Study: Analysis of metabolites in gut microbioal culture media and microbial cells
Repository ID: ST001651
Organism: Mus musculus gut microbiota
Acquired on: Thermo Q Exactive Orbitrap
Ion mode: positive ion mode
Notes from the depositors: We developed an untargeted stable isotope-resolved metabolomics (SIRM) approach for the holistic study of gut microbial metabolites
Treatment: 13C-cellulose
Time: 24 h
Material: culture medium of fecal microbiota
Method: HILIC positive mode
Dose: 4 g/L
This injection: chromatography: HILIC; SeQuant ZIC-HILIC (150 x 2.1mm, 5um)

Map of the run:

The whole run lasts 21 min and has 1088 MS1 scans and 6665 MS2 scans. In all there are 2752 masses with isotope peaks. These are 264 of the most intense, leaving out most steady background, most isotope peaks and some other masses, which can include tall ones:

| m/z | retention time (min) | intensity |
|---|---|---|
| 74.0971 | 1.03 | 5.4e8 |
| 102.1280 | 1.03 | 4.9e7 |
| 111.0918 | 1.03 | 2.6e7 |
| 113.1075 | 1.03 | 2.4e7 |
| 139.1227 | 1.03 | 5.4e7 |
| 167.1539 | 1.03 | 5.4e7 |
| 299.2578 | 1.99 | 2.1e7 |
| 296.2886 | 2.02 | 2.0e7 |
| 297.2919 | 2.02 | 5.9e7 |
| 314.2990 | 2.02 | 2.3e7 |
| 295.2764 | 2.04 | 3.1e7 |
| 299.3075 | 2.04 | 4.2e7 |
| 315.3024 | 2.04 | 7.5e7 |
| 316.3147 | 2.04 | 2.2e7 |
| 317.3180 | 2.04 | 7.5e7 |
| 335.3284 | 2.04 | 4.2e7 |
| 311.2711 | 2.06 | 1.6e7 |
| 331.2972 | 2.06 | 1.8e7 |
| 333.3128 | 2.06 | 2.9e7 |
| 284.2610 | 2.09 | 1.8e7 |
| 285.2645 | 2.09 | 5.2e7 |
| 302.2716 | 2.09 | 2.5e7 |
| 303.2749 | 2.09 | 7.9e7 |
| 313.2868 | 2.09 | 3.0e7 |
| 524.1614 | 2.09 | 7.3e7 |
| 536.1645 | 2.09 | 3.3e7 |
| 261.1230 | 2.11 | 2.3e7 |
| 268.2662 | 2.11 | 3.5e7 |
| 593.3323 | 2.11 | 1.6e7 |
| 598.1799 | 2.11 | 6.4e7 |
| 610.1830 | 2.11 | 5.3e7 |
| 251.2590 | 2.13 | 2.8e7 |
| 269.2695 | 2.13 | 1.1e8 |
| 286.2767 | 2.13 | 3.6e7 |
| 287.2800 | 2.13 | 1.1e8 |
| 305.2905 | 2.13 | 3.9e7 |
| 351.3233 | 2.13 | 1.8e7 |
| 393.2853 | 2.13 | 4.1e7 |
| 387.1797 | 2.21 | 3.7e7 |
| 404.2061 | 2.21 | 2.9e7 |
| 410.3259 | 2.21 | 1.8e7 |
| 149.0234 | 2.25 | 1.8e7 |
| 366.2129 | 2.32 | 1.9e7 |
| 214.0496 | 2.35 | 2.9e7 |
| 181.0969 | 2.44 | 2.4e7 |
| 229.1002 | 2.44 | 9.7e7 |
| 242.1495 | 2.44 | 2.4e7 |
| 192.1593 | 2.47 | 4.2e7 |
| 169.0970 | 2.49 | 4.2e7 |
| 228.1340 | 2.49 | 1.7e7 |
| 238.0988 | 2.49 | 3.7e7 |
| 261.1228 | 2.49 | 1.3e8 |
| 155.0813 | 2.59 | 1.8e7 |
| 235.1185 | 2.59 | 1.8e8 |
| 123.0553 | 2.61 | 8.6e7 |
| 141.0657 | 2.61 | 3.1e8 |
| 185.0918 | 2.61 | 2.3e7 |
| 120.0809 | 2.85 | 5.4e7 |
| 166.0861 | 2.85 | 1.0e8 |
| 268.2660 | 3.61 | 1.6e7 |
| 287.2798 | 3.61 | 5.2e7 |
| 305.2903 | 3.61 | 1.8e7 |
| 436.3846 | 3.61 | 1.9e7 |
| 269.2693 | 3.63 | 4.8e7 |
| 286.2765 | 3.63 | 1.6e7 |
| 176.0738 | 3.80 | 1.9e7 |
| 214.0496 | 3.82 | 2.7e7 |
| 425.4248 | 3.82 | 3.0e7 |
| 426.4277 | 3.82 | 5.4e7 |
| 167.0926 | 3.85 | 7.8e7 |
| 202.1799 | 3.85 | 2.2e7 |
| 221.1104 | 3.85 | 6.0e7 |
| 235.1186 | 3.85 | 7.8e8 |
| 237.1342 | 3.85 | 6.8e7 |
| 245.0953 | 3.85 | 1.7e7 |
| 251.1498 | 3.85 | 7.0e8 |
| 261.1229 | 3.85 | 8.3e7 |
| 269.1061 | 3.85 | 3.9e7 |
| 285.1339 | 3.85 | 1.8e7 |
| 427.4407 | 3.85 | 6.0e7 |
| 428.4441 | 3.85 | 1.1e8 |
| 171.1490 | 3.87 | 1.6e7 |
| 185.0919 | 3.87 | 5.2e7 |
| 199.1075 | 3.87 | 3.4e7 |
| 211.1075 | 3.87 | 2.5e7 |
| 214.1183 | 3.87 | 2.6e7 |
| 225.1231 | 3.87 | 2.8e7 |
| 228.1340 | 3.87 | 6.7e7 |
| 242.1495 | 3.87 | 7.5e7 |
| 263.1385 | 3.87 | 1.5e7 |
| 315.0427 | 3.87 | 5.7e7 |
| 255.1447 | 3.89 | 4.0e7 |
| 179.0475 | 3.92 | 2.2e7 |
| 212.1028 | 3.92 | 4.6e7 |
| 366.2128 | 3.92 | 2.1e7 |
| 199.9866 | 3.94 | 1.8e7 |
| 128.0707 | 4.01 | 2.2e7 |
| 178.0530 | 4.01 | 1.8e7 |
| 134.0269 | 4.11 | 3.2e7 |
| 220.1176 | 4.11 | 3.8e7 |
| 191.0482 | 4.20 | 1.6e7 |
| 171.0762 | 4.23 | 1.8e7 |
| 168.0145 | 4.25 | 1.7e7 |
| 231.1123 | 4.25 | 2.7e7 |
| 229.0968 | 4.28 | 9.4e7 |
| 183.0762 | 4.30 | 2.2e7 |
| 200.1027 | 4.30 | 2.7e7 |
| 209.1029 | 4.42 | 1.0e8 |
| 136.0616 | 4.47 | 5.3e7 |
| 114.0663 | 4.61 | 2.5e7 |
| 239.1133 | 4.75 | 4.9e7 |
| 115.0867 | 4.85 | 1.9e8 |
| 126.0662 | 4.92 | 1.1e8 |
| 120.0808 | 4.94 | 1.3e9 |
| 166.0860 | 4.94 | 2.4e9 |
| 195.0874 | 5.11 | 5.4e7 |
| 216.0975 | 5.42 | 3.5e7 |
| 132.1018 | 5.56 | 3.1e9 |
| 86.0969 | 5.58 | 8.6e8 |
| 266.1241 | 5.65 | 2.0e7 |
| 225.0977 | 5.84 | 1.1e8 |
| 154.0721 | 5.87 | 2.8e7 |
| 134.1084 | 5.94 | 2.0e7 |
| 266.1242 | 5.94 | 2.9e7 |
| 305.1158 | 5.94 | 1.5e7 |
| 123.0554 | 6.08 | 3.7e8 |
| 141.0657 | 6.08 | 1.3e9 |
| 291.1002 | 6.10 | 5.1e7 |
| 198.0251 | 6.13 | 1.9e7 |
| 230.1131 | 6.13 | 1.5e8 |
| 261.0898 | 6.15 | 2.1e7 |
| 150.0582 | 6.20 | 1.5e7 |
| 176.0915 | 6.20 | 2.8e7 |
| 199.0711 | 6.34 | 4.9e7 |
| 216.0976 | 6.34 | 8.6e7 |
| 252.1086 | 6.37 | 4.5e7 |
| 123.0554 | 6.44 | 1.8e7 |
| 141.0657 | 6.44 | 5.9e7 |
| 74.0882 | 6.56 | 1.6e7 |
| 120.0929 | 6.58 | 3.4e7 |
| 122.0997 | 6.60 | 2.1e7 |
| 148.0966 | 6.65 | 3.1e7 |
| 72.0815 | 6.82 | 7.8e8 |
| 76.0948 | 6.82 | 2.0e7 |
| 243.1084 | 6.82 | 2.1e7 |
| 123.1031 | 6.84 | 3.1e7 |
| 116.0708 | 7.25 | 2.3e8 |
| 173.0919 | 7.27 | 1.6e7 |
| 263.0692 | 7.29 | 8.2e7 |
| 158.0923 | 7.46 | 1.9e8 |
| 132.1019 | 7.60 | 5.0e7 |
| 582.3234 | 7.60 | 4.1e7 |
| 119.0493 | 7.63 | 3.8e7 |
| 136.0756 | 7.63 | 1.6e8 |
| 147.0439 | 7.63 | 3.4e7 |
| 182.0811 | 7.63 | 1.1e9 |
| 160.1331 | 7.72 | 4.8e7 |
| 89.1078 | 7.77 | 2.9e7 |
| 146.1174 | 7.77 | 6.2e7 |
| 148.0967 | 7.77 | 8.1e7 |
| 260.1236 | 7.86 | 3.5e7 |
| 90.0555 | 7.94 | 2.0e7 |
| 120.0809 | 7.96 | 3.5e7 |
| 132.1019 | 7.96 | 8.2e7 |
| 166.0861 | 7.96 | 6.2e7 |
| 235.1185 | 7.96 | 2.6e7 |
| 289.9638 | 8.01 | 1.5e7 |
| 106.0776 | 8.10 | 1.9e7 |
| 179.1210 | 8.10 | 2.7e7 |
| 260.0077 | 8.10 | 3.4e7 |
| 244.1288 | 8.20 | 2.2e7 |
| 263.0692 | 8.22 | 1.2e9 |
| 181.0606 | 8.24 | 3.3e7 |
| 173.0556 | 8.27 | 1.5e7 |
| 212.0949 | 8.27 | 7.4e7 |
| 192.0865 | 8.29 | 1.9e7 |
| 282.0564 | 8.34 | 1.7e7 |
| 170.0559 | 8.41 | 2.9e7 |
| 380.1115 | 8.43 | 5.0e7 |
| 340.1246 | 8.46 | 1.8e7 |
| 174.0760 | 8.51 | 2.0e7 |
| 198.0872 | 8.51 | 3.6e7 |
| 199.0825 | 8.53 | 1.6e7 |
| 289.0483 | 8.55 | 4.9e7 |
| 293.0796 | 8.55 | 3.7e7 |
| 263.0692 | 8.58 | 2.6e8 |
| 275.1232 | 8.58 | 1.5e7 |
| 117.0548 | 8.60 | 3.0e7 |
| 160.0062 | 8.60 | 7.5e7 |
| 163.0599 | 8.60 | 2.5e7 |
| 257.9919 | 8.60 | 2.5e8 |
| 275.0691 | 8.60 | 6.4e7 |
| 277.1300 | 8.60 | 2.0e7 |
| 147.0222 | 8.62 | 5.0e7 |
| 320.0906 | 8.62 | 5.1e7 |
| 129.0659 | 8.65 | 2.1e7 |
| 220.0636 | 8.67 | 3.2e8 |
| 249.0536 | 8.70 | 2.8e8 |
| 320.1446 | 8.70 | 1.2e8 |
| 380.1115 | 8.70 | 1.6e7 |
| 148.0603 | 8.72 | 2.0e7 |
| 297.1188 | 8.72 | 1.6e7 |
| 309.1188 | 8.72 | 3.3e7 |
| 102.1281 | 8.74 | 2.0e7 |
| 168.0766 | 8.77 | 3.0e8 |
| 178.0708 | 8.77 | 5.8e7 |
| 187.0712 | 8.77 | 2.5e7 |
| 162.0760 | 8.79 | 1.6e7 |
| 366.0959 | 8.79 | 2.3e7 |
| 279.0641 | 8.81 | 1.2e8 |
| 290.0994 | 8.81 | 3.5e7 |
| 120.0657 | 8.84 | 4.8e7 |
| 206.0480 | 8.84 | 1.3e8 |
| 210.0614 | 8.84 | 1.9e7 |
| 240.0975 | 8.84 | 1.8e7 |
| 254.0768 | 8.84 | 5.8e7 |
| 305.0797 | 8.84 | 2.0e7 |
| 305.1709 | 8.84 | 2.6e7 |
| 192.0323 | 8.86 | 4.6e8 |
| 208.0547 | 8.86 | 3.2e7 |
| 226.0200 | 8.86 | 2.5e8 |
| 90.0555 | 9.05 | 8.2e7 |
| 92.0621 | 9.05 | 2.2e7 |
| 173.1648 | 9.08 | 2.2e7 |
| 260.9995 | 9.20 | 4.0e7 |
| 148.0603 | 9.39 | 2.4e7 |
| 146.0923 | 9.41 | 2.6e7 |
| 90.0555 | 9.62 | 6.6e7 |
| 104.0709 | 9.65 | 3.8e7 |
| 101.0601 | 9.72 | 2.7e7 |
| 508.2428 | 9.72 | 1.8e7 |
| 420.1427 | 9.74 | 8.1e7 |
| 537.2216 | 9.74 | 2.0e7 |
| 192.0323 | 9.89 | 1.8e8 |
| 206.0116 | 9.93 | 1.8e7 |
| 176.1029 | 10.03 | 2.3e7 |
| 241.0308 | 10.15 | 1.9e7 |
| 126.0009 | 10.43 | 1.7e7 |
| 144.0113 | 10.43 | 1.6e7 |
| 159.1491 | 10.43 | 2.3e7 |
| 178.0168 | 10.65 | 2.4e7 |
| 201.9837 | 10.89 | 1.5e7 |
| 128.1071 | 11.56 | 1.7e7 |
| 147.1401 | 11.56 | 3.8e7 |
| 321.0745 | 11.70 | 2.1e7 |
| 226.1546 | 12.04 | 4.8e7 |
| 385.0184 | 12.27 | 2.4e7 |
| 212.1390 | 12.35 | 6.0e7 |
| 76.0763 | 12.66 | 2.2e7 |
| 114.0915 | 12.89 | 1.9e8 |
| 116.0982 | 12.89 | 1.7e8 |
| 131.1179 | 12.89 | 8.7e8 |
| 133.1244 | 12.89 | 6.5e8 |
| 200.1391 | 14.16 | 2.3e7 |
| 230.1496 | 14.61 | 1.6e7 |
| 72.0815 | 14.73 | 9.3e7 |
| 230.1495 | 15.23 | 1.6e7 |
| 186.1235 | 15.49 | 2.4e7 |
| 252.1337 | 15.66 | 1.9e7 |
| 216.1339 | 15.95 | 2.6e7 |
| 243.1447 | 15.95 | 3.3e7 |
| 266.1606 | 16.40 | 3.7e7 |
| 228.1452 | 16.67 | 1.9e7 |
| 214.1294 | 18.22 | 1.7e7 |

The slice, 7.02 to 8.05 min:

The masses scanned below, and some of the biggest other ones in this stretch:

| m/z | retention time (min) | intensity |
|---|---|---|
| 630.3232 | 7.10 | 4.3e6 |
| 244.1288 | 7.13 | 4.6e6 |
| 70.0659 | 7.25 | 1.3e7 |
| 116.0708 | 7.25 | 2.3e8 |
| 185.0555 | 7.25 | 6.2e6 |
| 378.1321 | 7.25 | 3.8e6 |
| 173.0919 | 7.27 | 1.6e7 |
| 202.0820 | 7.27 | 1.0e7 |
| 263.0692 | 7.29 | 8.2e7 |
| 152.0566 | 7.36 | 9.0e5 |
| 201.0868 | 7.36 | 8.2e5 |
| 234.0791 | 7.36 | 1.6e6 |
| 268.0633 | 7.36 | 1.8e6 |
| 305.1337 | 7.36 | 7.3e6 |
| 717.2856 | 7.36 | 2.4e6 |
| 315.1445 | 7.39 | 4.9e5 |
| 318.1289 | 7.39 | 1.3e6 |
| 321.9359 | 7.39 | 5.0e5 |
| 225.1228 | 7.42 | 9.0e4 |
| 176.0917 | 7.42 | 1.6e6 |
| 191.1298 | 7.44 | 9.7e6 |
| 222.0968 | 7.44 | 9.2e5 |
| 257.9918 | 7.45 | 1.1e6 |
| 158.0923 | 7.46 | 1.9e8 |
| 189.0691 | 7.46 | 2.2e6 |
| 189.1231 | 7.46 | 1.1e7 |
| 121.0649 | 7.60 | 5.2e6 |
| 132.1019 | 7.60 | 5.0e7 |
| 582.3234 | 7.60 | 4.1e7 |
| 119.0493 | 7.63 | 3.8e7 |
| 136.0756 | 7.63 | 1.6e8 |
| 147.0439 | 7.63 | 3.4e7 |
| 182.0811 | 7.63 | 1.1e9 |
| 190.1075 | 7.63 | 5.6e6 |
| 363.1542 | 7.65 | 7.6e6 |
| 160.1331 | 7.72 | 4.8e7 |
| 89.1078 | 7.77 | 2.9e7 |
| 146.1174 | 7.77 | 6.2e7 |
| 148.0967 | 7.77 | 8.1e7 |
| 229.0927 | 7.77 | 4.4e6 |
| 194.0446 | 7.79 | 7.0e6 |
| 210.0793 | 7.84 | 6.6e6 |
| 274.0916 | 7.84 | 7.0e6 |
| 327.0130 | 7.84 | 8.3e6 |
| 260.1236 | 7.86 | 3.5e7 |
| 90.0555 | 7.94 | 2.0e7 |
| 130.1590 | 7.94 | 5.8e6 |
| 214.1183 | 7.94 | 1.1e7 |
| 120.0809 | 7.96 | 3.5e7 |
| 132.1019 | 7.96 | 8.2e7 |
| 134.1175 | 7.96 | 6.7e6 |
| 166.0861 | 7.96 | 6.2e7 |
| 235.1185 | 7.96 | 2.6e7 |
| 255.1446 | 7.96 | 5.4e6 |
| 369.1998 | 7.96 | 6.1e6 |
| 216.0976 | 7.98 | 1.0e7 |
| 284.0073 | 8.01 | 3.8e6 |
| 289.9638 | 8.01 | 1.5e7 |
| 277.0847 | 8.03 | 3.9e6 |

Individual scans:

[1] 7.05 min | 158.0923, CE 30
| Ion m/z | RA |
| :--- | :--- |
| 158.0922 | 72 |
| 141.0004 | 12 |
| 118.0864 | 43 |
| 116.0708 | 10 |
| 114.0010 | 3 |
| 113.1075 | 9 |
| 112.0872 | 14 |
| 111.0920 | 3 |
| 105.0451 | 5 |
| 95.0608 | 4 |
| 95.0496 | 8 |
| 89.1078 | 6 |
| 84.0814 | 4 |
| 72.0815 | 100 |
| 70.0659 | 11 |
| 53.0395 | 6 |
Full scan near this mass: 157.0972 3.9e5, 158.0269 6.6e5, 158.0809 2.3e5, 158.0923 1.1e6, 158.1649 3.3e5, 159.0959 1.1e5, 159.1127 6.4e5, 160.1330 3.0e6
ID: Ion formula C6H12N3O2+; adduct and structure open. Confidence 1.00.
Peaks:
- 158.0922 C6H12N3O2+ (precursor)
- 118.0864 C5H12NO2+
- 116.0708 C5H10NO2+
- 112.0872 C5H10N3+
- 105.0451 C6H5N2+
- 84.0814 C5H10N+
- 72.0815 C4H10N+
- 70.0659 C4H8N+
- 53.0395 C4H5+

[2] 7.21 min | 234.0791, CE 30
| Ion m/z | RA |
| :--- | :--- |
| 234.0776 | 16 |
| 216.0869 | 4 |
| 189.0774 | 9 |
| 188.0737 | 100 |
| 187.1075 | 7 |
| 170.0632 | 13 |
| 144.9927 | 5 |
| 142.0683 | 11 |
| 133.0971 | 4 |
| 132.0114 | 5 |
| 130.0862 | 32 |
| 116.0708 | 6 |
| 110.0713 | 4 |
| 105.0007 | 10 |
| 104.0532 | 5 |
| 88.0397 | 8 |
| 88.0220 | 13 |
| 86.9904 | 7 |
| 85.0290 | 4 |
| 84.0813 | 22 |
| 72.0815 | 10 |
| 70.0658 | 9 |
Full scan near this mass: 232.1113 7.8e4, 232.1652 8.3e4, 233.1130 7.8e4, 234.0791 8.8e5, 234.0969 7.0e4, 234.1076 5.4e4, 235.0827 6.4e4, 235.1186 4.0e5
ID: C9H16NO4S+; most likely C9H15NO4S as [M+H]+. No structure assigned. Confidence 0.91. Class: Carboxylic acids and derivatives.
Peaks:
- 234.0776 C9H16NO4S+ (precursor)
- 188.0737 C8H14NO2S+
- 170.0632 C8H12NOS+
- 142.0683 C7H12NS+
- 132.0114 C4H6NO2S+
- 130.0862 C6H12NO2+
- 116.0708 C5H10NO2+
- 105.0007 C3H5O2S+
- 104.0532 C4H10NS+
- 88.0397 C3H6NO2+
- 88.0220 C3H6NS+
- 86.9904 C3H3OS+
- 85.0290 C4H5O2+
- 84.0813 C5H10N+
- 72.0815 C4H10N+
- 70.0658 C4H8N+

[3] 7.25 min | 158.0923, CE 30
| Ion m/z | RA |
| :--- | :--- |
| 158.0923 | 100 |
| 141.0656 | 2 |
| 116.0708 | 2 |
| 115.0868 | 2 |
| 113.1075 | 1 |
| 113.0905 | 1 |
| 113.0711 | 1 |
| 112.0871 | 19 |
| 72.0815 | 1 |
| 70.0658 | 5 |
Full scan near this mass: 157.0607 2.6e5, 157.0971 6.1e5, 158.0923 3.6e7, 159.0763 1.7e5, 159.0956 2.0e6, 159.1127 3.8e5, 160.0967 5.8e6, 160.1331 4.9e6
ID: Ion formula C6H12N3O2+; adduct and structure open. Confidence 1.00.
Peaks:
- 158.0923 C6H12N3O2+ (precursor)
- 141.0656 C6H9N2O2+
- 116.0708 C5H10NO2+
- 115.0868 C5H11N2O+
- 113.0711 C5H9N2O+
- 112.0871 C5H10N3+
- 72.0815 C4H10N+
- 70.0658 C4H8N+

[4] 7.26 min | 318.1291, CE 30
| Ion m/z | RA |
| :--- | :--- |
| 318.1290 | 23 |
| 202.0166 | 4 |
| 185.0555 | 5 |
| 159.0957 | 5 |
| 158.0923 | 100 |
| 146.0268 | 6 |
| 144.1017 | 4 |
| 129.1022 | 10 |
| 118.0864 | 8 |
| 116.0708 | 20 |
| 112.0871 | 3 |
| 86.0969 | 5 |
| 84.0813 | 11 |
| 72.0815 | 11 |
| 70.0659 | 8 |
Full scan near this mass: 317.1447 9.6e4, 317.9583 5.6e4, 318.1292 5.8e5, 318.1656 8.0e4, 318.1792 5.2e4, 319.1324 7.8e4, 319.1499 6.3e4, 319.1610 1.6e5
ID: Formula C12H19N3O7 ([M+H]+), rings plus double bonds: 5. No structure assigned.
Peaks:
- 318.1290 C12H20N3O7+ (precursor)
- 185.0555 C7H9N2O4+
- 158.0923 C6H12N3O2+
- 144.1017 C7H14NO2+
- 129.1022 C6H13N2O+
- 118.0864 C5H12NO2+
- 116.0708 C5H10NO2+
- 86.0969 C5H12N+
- 84.0813 C5H10N+
- 72.0815 C4H10N+
- 70.0659 C4H8N+

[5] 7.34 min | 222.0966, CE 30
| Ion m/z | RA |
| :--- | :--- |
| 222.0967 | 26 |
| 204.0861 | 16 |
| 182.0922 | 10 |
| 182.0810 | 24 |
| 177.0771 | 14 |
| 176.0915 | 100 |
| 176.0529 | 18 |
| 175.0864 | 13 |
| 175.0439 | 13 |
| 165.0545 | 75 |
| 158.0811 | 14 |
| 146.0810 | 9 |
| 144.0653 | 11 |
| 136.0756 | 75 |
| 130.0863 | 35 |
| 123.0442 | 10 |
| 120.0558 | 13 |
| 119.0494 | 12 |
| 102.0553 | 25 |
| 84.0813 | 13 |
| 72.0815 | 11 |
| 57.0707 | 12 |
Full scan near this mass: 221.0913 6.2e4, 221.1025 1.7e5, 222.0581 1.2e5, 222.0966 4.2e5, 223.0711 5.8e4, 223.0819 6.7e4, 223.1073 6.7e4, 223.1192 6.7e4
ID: C8H16NO6+; most likely C8H15NO6 as [M+H]+. No structure assigned.

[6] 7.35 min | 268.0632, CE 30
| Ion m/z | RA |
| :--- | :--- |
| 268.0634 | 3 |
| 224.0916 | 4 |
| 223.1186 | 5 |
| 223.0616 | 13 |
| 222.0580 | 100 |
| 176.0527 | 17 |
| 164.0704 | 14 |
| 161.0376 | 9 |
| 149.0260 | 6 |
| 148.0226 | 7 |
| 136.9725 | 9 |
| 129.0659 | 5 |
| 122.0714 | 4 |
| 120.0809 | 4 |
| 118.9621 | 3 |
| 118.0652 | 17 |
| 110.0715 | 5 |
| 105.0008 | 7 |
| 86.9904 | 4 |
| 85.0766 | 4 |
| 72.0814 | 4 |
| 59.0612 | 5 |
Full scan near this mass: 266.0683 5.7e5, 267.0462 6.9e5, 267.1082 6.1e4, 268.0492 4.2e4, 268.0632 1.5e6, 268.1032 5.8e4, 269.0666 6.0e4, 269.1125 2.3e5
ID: C12H14NO4S+; most likely C12H13NO4S as [M+H]+. No structure assigned. Confidence 0.92. Class: Carboxylic acids and derivatives.
Structure candidates for C12H13NO4S [M+H]+, most likely first:
- 0.17 O=C(O)C1CSC(Cc2ccccc2)(C(=O)O)N1 (in silico)
- 0.03 O=C(O)C1CSC(C(C(=O)O)c2ccccc2)N1
- 0.80 not listed
Peaks:
- 268.0634 C12H14NO4S+ (precursor)
- 222.0580 C11H12NO2S+
- 176.0527 C10H10NS+
- 164.0704 C9H10NO2+
- 148.0226 C8H6NS+
- 118.0652 C8H8N+
- 105.0008 C3H5O2S+
- 86.9904 C3H3OS+
- 72.0814 C4H10N+

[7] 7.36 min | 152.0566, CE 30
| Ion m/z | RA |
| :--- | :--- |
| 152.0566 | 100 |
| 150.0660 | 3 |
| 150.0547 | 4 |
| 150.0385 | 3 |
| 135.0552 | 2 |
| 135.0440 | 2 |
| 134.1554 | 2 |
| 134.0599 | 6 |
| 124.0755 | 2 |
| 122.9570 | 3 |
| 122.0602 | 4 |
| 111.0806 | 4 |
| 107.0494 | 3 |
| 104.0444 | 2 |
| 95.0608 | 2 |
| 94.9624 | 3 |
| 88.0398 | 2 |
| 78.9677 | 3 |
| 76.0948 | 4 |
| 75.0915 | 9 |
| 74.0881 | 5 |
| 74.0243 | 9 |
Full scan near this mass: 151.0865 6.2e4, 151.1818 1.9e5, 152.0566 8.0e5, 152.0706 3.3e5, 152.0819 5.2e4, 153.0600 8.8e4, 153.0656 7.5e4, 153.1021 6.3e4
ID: Tentative composition C5H6N5O+. This spectrum alone may not be enough to confirm it.

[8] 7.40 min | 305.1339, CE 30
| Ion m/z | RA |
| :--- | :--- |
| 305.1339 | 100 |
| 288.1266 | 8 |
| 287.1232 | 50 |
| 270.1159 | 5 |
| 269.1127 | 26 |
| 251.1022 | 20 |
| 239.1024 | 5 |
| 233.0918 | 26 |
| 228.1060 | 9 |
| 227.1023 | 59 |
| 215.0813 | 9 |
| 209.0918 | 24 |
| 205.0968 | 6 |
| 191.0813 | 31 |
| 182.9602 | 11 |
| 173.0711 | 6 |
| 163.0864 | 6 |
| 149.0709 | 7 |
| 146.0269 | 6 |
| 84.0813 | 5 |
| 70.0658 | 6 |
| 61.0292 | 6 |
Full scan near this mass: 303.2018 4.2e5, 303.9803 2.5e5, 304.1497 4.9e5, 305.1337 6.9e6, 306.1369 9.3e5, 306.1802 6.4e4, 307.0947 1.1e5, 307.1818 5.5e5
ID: [M+H]+ of C12H20N2O7; probably Deoxyfructosazine, OCC(O)C(O)Cc1cnc(C(O)C(O)C(O)CO)cn1 or a near isomer. Confidence 0.71. Class: Diazines.
Structure candidates for C12H20N2O7 [M+H]+, most likely first:
- 0.11 Deoxyfructosazine, OCC(O)C(O)Cc1cnc(C(O)C(O)C(O)CO)cn1
- 0.10 OCC(O)C(O)Cc1cncc(C(O)C(O)C(O)CO)n1
- 0.79 not listed
Peaks:
- 305.1339 C12H21N2O7+ (precursor)
- 287.1232 C12H19N2O6+
- 269.1127 C12H17N2O5+
- 251.1022 C12H15N2O4+
- 239.1024 C11H15N2O4+
- 233.0918 C12H13N2O3+
- 227.1023 C10H15N2O4+
- 215.0813 C12H11N2O2+
- 209.0918 C10H13N2O3+
- 205.0968 C11H13N2O2+
- 191.0813 C10H11N2O2+
- 173.0711 C10H9N2O+
- 163.0864 C9H11N2O+
- 149.0709 C8H9N2O+
- 84.0813 C5H10N+
- 70.0658 C4H8N+
- 61.0292 C2H5O2+

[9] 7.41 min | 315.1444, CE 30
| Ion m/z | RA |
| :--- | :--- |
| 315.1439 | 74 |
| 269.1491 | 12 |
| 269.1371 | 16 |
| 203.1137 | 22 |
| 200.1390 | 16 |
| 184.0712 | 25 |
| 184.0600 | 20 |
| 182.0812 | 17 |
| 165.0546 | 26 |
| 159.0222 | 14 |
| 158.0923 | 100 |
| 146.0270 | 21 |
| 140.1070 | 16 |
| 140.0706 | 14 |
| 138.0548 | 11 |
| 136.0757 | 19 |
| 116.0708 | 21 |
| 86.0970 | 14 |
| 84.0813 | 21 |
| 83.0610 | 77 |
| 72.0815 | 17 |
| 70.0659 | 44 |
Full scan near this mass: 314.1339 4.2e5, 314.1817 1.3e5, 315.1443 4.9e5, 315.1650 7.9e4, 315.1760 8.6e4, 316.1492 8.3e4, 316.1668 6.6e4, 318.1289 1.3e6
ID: Fragments with one fitting formula: 158.0923 C6H12N3O2+, 140.1070 C8H14NO+, 140.0706 C7H10NO2+, 136.0757 C8H10NO+, 116.0708 C5H10NO2+, 86.0970 C5H12N+, 84.0813 C5H10N+, 83.0610 C4H7N2+, 72.0815 C4H10N+, 70.0659 C4H8N+. Commonly read as 136.0757 (tyrosine immonium), 84.0813 (lysine or pipecolate immonium), 70.0659 (proline immonium), though other structures fit. Candidate ion formulas, none certain: C16H19N4O3+ 0.31.

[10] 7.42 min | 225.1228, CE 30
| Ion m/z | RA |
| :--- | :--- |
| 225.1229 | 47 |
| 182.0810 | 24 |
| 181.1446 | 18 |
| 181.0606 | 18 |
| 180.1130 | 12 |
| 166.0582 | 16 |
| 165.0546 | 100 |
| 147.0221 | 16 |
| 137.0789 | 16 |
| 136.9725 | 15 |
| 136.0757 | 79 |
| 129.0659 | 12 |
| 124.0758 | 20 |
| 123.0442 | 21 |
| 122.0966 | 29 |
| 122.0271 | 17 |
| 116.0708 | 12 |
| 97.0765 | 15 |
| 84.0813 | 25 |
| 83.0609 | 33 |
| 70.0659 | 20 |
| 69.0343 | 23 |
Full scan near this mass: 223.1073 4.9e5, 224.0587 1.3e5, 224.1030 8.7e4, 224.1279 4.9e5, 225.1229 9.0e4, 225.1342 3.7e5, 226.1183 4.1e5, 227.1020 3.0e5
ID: C11H17N2O3+; most likely C11H16N2O3 as [M+H]+. No structure assigned. Confidence 0.75. The spectrum may be mixed.
Peaks:
- 225.1229 C11H17N2O3+ (precursor)
- 182.0810 C9H12NO3+
- 181.0606 C8H9N2O3+
- 165.0546 C9H9O3+
- 136.0757 C8H10NO+
- 129.0659 C5H9N2O2+
- 124.0758 C7H10NO+
- 123.0442 C7H7O2+
- 122.0966 C8H12N+
- 116.0708 C5H10NO2+
- 97.0765 C5H9N2+
- 84.0813 C5H10N+
- 83.0609 C4H7N2+
- 70.0659 C4H8N+
- 69.0343 C4H5O+

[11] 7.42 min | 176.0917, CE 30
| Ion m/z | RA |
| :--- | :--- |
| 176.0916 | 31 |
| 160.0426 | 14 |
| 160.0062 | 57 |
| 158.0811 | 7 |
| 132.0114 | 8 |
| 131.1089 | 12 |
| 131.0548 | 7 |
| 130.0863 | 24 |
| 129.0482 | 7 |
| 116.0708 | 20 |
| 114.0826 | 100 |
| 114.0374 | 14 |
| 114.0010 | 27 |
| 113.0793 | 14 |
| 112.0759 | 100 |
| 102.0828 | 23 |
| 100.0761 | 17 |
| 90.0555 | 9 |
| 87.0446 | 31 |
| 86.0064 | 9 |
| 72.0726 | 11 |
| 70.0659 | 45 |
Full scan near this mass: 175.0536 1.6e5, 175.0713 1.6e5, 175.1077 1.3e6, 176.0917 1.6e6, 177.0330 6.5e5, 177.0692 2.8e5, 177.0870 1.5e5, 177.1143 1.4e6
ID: C7H14NO4+; most likely C7H13NO4 as [M+H]+. No structure assigned.

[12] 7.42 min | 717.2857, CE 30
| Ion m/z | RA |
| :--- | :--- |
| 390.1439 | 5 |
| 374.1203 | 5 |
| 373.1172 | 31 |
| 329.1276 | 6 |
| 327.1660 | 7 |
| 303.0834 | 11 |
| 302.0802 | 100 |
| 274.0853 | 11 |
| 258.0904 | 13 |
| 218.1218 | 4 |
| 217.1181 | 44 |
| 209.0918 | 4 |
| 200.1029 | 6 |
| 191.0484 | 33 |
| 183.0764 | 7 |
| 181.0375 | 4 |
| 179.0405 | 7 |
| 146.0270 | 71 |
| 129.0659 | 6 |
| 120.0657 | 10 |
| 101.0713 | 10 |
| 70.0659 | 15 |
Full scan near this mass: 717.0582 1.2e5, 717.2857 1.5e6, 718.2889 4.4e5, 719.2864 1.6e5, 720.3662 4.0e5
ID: Fragments with one fitting formula: 129.0659 C5H9N2O2+, 120.0657 C4H10NO3+, 101.0713 C4H9N2O+, 70.0659 C4H8N+. Commonly read as 70.0659 (proline immonium), though other structures fit.

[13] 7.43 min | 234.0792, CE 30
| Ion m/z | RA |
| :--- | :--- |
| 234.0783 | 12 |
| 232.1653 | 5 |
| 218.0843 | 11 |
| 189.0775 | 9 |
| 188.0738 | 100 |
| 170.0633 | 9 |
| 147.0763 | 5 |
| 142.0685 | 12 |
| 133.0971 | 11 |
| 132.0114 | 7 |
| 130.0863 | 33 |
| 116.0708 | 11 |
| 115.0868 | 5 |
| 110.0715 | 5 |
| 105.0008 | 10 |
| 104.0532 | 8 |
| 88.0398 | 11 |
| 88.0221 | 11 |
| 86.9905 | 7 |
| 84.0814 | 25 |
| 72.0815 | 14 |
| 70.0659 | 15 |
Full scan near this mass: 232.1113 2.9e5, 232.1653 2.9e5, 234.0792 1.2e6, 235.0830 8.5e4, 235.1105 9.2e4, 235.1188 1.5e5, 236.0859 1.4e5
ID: C9H16NO4S+; most likely C9H15NO4S as [M+H]+. No structure assigned. Confidence 0.92.
Peaks:
- 234.0783 C9H16NO4S+ (precursor)
- 188.0738 C8H14NO2S+
- 170.0633 C8H12NOS+
- 142.0685 C7H12NS+
- 132.0114 C4H6NO2S+
- 130.0863 C6H12NO2+
- 116.0708 C5H10NO2+
- 105.0008 C3H5O2S+
- 104.0532 C4H10NS+
- 88.0398 C3H6NO2+
- 88.0221 C3H6NS+
- 86.9905 C3H3OS+
- 84.0814 C5H10N+
- 72.0815 C4H10N+
- 70.0659 C4H8N+

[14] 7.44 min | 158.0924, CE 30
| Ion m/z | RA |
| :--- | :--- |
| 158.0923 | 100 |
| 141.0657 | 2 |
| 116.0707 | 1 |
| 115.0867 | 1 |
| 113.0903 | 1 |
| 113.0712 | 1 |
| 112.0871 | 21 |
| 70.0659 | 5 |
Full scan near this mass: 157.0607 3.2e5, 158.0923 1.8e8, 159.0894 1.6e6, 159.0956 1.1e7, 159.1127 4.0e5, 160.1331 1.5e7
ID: Ion formula C6H12N3O2+; adduct and structure open. Confidence 1.00.
Peaks:
- 158.0923 C6H12N3O2+ (precursor)
- 141.0657 C6H9N2O2+
- 115.0867 C5H11N2O+
- 112.0871 C5H10N3+
- 70.0659 C4H8N+

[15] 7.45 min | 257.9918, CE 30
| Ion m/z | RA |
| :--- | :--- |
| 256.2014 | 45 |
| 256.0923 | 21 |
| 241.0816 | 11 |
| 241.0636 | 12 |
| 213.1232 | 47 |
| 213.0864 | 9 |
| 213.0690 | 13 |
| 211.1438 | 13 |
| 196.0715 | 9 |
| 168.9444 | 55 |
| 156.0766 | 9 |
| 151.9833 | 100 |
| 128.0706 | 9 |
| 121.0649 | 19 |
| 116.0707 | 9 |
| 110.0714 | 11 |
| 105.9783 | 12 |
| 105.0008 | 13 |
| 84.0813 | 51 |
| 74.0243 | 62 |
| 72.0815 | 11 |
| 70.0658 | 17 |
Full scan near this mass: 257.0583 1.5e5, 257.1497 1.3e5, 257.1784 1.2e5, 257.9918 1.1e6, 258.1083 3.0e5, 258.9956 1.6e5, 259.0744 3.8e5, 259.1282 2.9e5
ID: C6H12NO4S3+; most likely C6H11NO4S3 as [M+H]+. No structure assigned. Confidence 0.94. Class: Carboxylic acids and derivatives.
Structure candidates for C6H11NO4S3 [M+H]+, most likely first:
- 0.13 NC(CSSSCCC(=O)O)C(=O)O (in silico)
- 0.87 not listed
Peaks:
- 168.9444 C3H5O2S3+
- 151.9833 C3H6NO2S2+
- 128.0706 C6H10NO2+
- 116.0707 C5H10NO2+
- 105.9783 C2H4NS2+
- 105.0008 C3H5O2S+
- 84.0813 C5H10N+
- 74.0243 C2H4NO2+
- 72.0815 C4H10N+
- 70.0658 C4H8N+

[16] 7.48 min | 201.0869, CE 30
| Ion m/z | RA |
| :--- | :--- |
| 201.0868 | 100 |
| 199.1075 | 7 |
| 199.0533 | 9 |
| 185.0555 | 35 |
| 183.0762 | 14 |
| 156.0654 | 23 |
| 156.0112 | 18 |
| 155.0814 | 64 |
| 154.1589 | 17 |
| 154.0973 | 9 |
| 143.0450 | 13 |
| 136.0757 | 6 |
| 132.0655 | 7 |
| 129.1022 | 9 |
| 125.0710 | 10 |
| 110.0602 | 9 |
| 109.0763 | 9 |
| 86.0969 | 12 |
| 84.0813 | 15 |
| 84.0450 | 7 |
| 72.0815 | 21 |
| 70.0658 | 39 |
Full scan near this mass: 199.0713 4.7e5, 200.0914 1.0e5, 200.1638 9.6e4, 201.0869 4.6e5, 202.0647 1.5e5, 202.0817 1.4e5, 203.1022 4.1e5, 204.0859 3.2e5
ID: Ion formula C8H13N2O4+; adduct and structure open. Confidence 1.00. Class: Carboxylic acids and derivatives.
Peaks:
- 201.0868 C8H13N2O4+ (precursor)
- 185.0555 C7H9N2O4+
- 183.0762 C8H11N2O3+
- 156.0654 C7H10NO3+
- 155.0814 C7H11N2O2+
- 143.0450 C5H7N2O3+
- 132.0655 C5H10NO3+
- 129.1022 C6H13N2O+
- 125.0710 C6H9N2O+
- 110.0602 C6H8NO+
- 109.0763 C6H9N2+
- 86.0969 C5H12N+
- 84.0813 C5H10N+
- 84.0450 C4H6NO+
- 72.0815 C4H10N+
- 70.0658 C4H8N+

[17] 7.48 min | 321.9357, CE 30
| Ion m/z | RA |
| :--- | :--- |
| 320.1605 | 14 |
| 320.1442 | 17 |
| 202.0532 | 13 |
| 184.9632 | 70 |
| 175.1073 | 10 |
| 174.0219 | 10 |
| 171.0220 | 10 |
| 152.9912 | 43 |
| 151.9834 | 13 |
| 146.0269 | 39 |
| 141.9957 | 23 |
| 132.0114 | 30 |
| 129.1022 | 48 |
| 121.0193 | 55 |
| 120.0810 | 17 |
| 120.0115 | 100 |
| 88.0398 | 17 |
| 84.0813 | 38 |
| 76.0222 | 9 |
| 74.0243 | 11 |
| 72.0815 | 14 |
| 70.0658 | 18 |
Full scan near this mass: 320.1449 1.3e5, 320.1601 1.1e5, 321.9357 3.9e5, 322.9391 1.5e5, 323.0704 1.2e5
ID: Fragments with one fitting formula: 120.0810 C8H10N+, 88.0398 C3H6NO2+, 84.0813 C5H10N+, 74.0243 C2H4NO2+, 72.0815 C4H10N+, 70.0658 C4H8N+. Commonly read as 120.0810 (phenylalanine immonium), 84.0813 (lysine or pipecolate immonium), 70.0658 (proline immonium), though other structures fit.

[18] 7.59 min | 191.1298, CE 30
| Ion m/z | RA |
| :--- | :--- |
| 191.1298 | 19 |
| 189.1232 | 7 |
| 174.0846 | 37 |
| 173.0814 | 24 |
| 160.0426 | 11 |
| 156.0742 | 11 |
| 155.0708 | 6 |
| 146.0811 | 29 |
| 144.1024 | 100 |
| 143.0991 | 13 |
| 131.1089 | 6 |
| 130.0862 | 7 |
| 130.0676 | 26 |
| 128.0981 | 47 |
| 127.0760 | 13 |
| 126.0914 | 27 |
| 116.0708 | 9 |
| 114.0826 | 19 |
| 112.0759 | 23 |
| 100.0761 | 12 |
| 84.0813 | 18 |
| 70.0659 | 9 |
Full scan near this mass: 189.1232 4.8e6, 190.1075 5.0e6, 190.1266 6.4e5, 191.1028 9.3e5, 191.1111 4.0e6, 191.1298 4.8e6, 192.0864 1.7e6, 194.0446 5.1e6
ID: Ion formula C8H17N2O3+; adduct and structure open. The selected precursor is its M+2 isotope peak. Confidence 0.92. The spectrum may be mixed.

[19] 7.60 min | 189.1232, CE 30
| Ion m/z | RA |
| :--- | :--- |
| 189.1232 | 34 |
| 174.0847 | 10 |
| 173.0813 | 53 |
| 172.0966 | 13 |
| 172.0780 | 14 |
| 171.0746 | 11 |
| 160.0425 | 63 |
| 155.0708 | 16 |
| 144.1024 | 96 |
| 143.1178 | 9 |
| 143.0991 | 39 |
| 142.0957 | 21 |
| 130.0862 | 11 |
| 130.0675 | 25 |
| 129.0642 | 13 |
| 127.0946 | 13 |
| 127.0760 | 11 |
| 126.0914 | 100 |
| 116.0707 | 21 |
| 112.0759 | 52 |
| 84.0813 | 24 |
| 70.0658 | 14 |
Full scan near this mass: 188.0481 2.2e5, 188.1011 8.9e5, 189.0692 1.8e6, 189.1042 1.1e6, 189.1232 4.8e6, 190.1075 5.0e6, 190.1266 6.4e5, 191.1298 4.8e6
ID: Ion formula C8H17N2O3+; adduct and structure open. Confidence 1.00.
Peaks:
- 189.1232 C8H17N2O3+ (precursor)
- 172.0966 C8H14NO3+
- 144.1024 C7H14NO2+
- 143.1178 C7H15N2O+
- 130.0862 C6H12NO2+
- 127.0760 C7H11O2+
- 126.0914 C7H12NO+
- 116.0707 C5H10NO2+
- 112.0759 C6H10NO+
- 84.0813 C5H10N+
- 70.0658 C4H8N+

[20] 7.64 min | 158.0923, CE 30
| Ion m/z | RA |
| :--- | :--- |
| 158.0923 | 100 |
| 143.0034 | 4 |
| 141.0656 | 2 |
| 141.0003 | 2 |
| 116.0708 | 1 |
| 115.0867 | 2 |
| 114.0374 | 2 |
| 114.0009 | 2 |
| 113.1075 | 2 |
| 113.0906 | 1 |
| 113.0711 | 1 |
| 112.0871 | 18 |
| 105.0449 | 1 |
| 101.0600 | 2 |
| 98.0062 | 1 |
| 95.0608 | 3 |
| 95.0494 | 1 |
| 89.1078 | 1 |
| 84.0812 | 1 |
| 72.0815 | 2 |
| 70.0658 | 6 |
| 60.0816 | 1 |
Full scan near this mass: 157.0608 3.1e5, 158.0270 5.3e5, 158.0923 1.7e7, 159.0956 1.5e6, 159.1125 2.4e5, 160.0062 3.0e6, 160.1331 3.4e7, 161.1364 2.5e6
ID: C6H12N3O2+; most likely C6H11N3O2 as [M+H]+. No structure assigned. Confidence 0.85.
Peaks:
- 158.0923 C6H12N3O2+ (precursor)
- 141.0656 C6H9N2O2+
- 116.0708 C5H10NO2+
- 115.0867 C5H11N2O+
- 113.0711 C5H9N2O+
- 112.0871 C5H10N3+
- 105.0449 C6H5N2+
- 101.0600 C5H9O2+
- 95.0608 C5H7N2+
- 84.0812 C5H10N+
- 72.0815 C4H10N+
- 70.0658 C4H8N+
- 60.0816 C3H10N+

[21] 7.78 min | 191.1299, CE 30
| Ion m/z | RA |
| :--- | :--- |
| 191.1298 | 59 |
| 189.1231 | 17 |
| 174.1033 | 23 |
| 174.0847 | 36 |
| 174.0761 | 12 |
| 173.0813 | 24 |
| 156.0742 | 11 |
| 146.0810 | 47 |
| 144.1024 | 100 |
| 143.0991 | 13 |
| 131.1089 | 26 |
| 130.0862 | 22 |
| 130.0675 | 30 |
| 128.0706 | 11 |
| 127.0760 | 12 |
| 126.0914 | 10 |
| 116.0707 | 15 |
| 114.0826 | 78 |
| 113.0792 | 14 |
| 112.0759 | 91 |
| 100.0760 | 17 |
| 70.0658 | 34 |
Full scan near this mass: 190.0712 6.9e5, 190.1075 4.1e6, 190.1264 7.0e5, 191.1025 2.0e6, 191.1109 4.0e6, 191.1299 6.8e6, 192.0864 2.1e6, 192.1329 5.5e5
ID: Precursor loses NH3 to 174.1033, C2H4O2 to 131.1089. Fragments with one fitting formula: 126.0914 C7H12NO+, 112.0759 C6H10NO+, 70.0658 C4H8N+. Commonly read as 70.0658 (proline immonium), though other structures fit.

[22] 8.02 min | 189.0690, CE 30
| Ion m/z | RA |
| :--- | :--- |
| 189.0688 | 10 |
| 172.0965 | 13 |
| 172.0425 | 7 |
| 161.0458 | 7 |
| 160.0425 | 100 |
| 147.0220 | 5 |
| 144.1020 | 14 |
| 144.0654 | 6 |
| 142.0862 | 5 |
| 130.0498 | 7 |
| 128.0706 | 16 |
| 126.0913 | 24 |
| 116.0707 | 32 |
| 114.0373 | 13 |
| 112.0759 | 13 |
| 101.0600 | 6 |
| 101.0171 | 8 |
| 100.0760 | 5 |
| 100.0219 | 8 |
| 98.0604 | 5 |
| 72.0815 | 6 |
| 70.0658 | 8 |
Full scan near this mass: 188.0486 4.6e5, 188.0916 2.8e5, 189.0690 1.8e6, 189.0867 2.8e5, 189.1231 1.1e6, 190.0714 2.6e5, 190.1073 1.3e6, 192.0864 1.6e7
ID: The ion is best explained as C7H13N2O2S+.
Peaks:
- 189.0688 C7H13N2O2S+ (precursor)
- 172.0425 C7H10NO2S+
- 160.0425 C6H10NO2S+
- 147.0220 C4H7N2O2S+
- 142.0862 C7H12NO2+
- 128.0706 C6H10NO2+
- 126.0913 C7H12NO+
- 116.0707 C5H10NO2+
- 114.0373 C5H8NS+
- 112.0759 C6H10NO+
- 101.0600 C5H9O2+
- 101.0171 C3H5N2S+
- 100.0760 C5H10NO+
- 100.0219 C4H6NS+
- 98.0604 C5H8NO+
- 72.0815 C4H10N+
- 70.0658 C4H8N+

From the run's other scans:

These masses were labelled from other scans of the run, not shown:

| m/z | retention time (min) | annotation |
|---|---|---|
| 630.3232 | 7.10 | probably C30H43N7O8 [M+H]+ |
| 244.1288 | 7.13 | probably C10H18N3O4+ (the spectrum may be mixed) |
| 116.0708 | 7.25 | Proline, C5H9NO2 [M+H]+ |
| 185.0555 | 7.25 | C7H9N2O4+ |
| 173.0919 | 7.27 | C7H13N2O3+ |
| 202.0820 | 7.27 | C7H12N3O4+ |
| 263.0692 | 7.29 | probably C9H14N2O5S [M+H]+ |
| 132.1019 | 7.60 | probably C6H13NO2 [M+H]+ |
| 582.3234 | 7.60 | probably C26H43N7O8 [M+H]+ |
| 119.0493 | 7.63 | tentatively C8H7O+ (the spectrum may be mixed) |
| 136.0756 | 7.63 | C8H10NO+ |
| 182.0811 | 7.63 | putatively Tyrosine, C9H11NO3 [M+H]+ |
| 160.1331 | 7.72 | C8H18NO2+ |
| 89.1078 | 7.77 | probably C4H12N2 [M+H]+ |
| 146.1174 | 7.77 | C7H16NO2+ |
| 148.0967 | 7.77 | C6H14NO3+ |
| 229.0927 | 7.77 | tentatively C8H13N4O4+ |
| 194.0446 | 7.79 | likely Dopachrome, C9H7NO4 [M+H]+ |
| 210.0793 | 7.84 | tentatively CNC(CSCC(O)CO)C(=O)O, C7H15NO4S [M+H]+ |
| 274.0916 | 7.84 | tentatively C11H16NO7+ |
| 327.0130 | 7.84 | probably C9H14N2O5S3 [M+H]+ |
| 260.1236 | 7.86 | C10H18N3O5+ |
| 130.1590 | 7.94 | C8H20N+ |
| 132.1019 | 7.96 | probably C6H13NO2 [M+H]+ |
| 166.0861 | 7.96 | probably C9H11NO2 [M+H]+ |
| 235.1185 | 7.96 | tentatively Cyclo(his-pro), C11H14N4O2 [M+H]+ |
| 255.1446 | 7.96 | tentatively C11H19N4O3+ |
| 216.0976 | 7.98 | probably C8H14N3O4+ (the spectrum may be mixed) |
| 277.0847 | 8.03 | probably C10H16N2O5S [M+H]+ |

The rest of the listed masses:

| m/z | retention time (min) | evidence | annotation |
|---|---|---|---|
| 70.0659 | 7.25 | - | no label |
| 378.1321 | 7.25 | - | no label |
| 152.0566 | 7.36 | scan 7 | tentatively C5H6N5O+ |
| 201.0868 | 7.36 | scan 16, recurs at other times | C8H13N2O4+ (perhaps background, or a peak's tail) |
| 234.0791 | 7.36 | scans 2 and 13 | probably C9H15NO4S [M+H]+ |
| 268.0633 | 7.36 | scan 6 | probably C12H13NO4S [M+H]+ |
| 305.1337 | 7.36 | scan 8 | likely Deoxyfructosazine or an isomer, C12H20N2O7 [M+H]+ |
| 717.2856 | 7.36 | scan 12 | no label |
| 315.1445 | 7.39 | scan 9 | no label |
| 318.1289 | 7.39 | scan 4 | probably C12H19N3O7 [M+H]+ |
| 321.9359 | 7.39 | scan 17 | no label |
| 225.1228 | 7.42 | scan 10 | probably C11H16N2O3 [M+H]+ (the spectrum may be mixed) |
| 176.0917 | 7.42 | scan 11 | probably C7H13NO4 [M+H]+ |
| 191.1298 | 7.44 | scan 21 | no label |
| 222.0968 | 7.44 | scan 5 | probably C8H15NO6 [M+H]+ |
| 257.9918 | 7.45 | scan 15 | probably C6H11NO4S3 [M+H]+ |
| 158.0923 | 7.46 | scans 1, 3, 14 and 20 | probably C6H11N3O2 [M+H]+ |
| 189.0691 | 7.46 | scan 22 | C7H13N2O2S+ |
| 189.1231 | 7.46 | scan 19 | C8H17N2O3+ |
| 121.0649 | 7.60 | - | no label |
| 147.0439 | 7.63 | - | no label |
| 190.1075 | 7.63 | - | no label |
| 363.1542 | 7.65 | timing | probably [2M+H]+ of the molecule that gives 182.0811 (putatively Tyrosine) |
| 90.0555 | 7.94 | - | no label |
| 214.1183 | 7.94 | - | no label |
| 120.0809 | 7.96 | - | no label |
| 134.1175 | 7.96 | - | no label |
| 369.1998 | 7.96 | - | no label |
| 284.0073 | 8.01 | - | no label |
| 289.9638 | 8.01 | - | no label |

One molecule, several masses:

- At 7.63 min, 2 masses probably come from one molecule, putatively Tyrosine (C9H11NO3): 182.0811 [M+H]+ and 363.1542 [2M+H]+.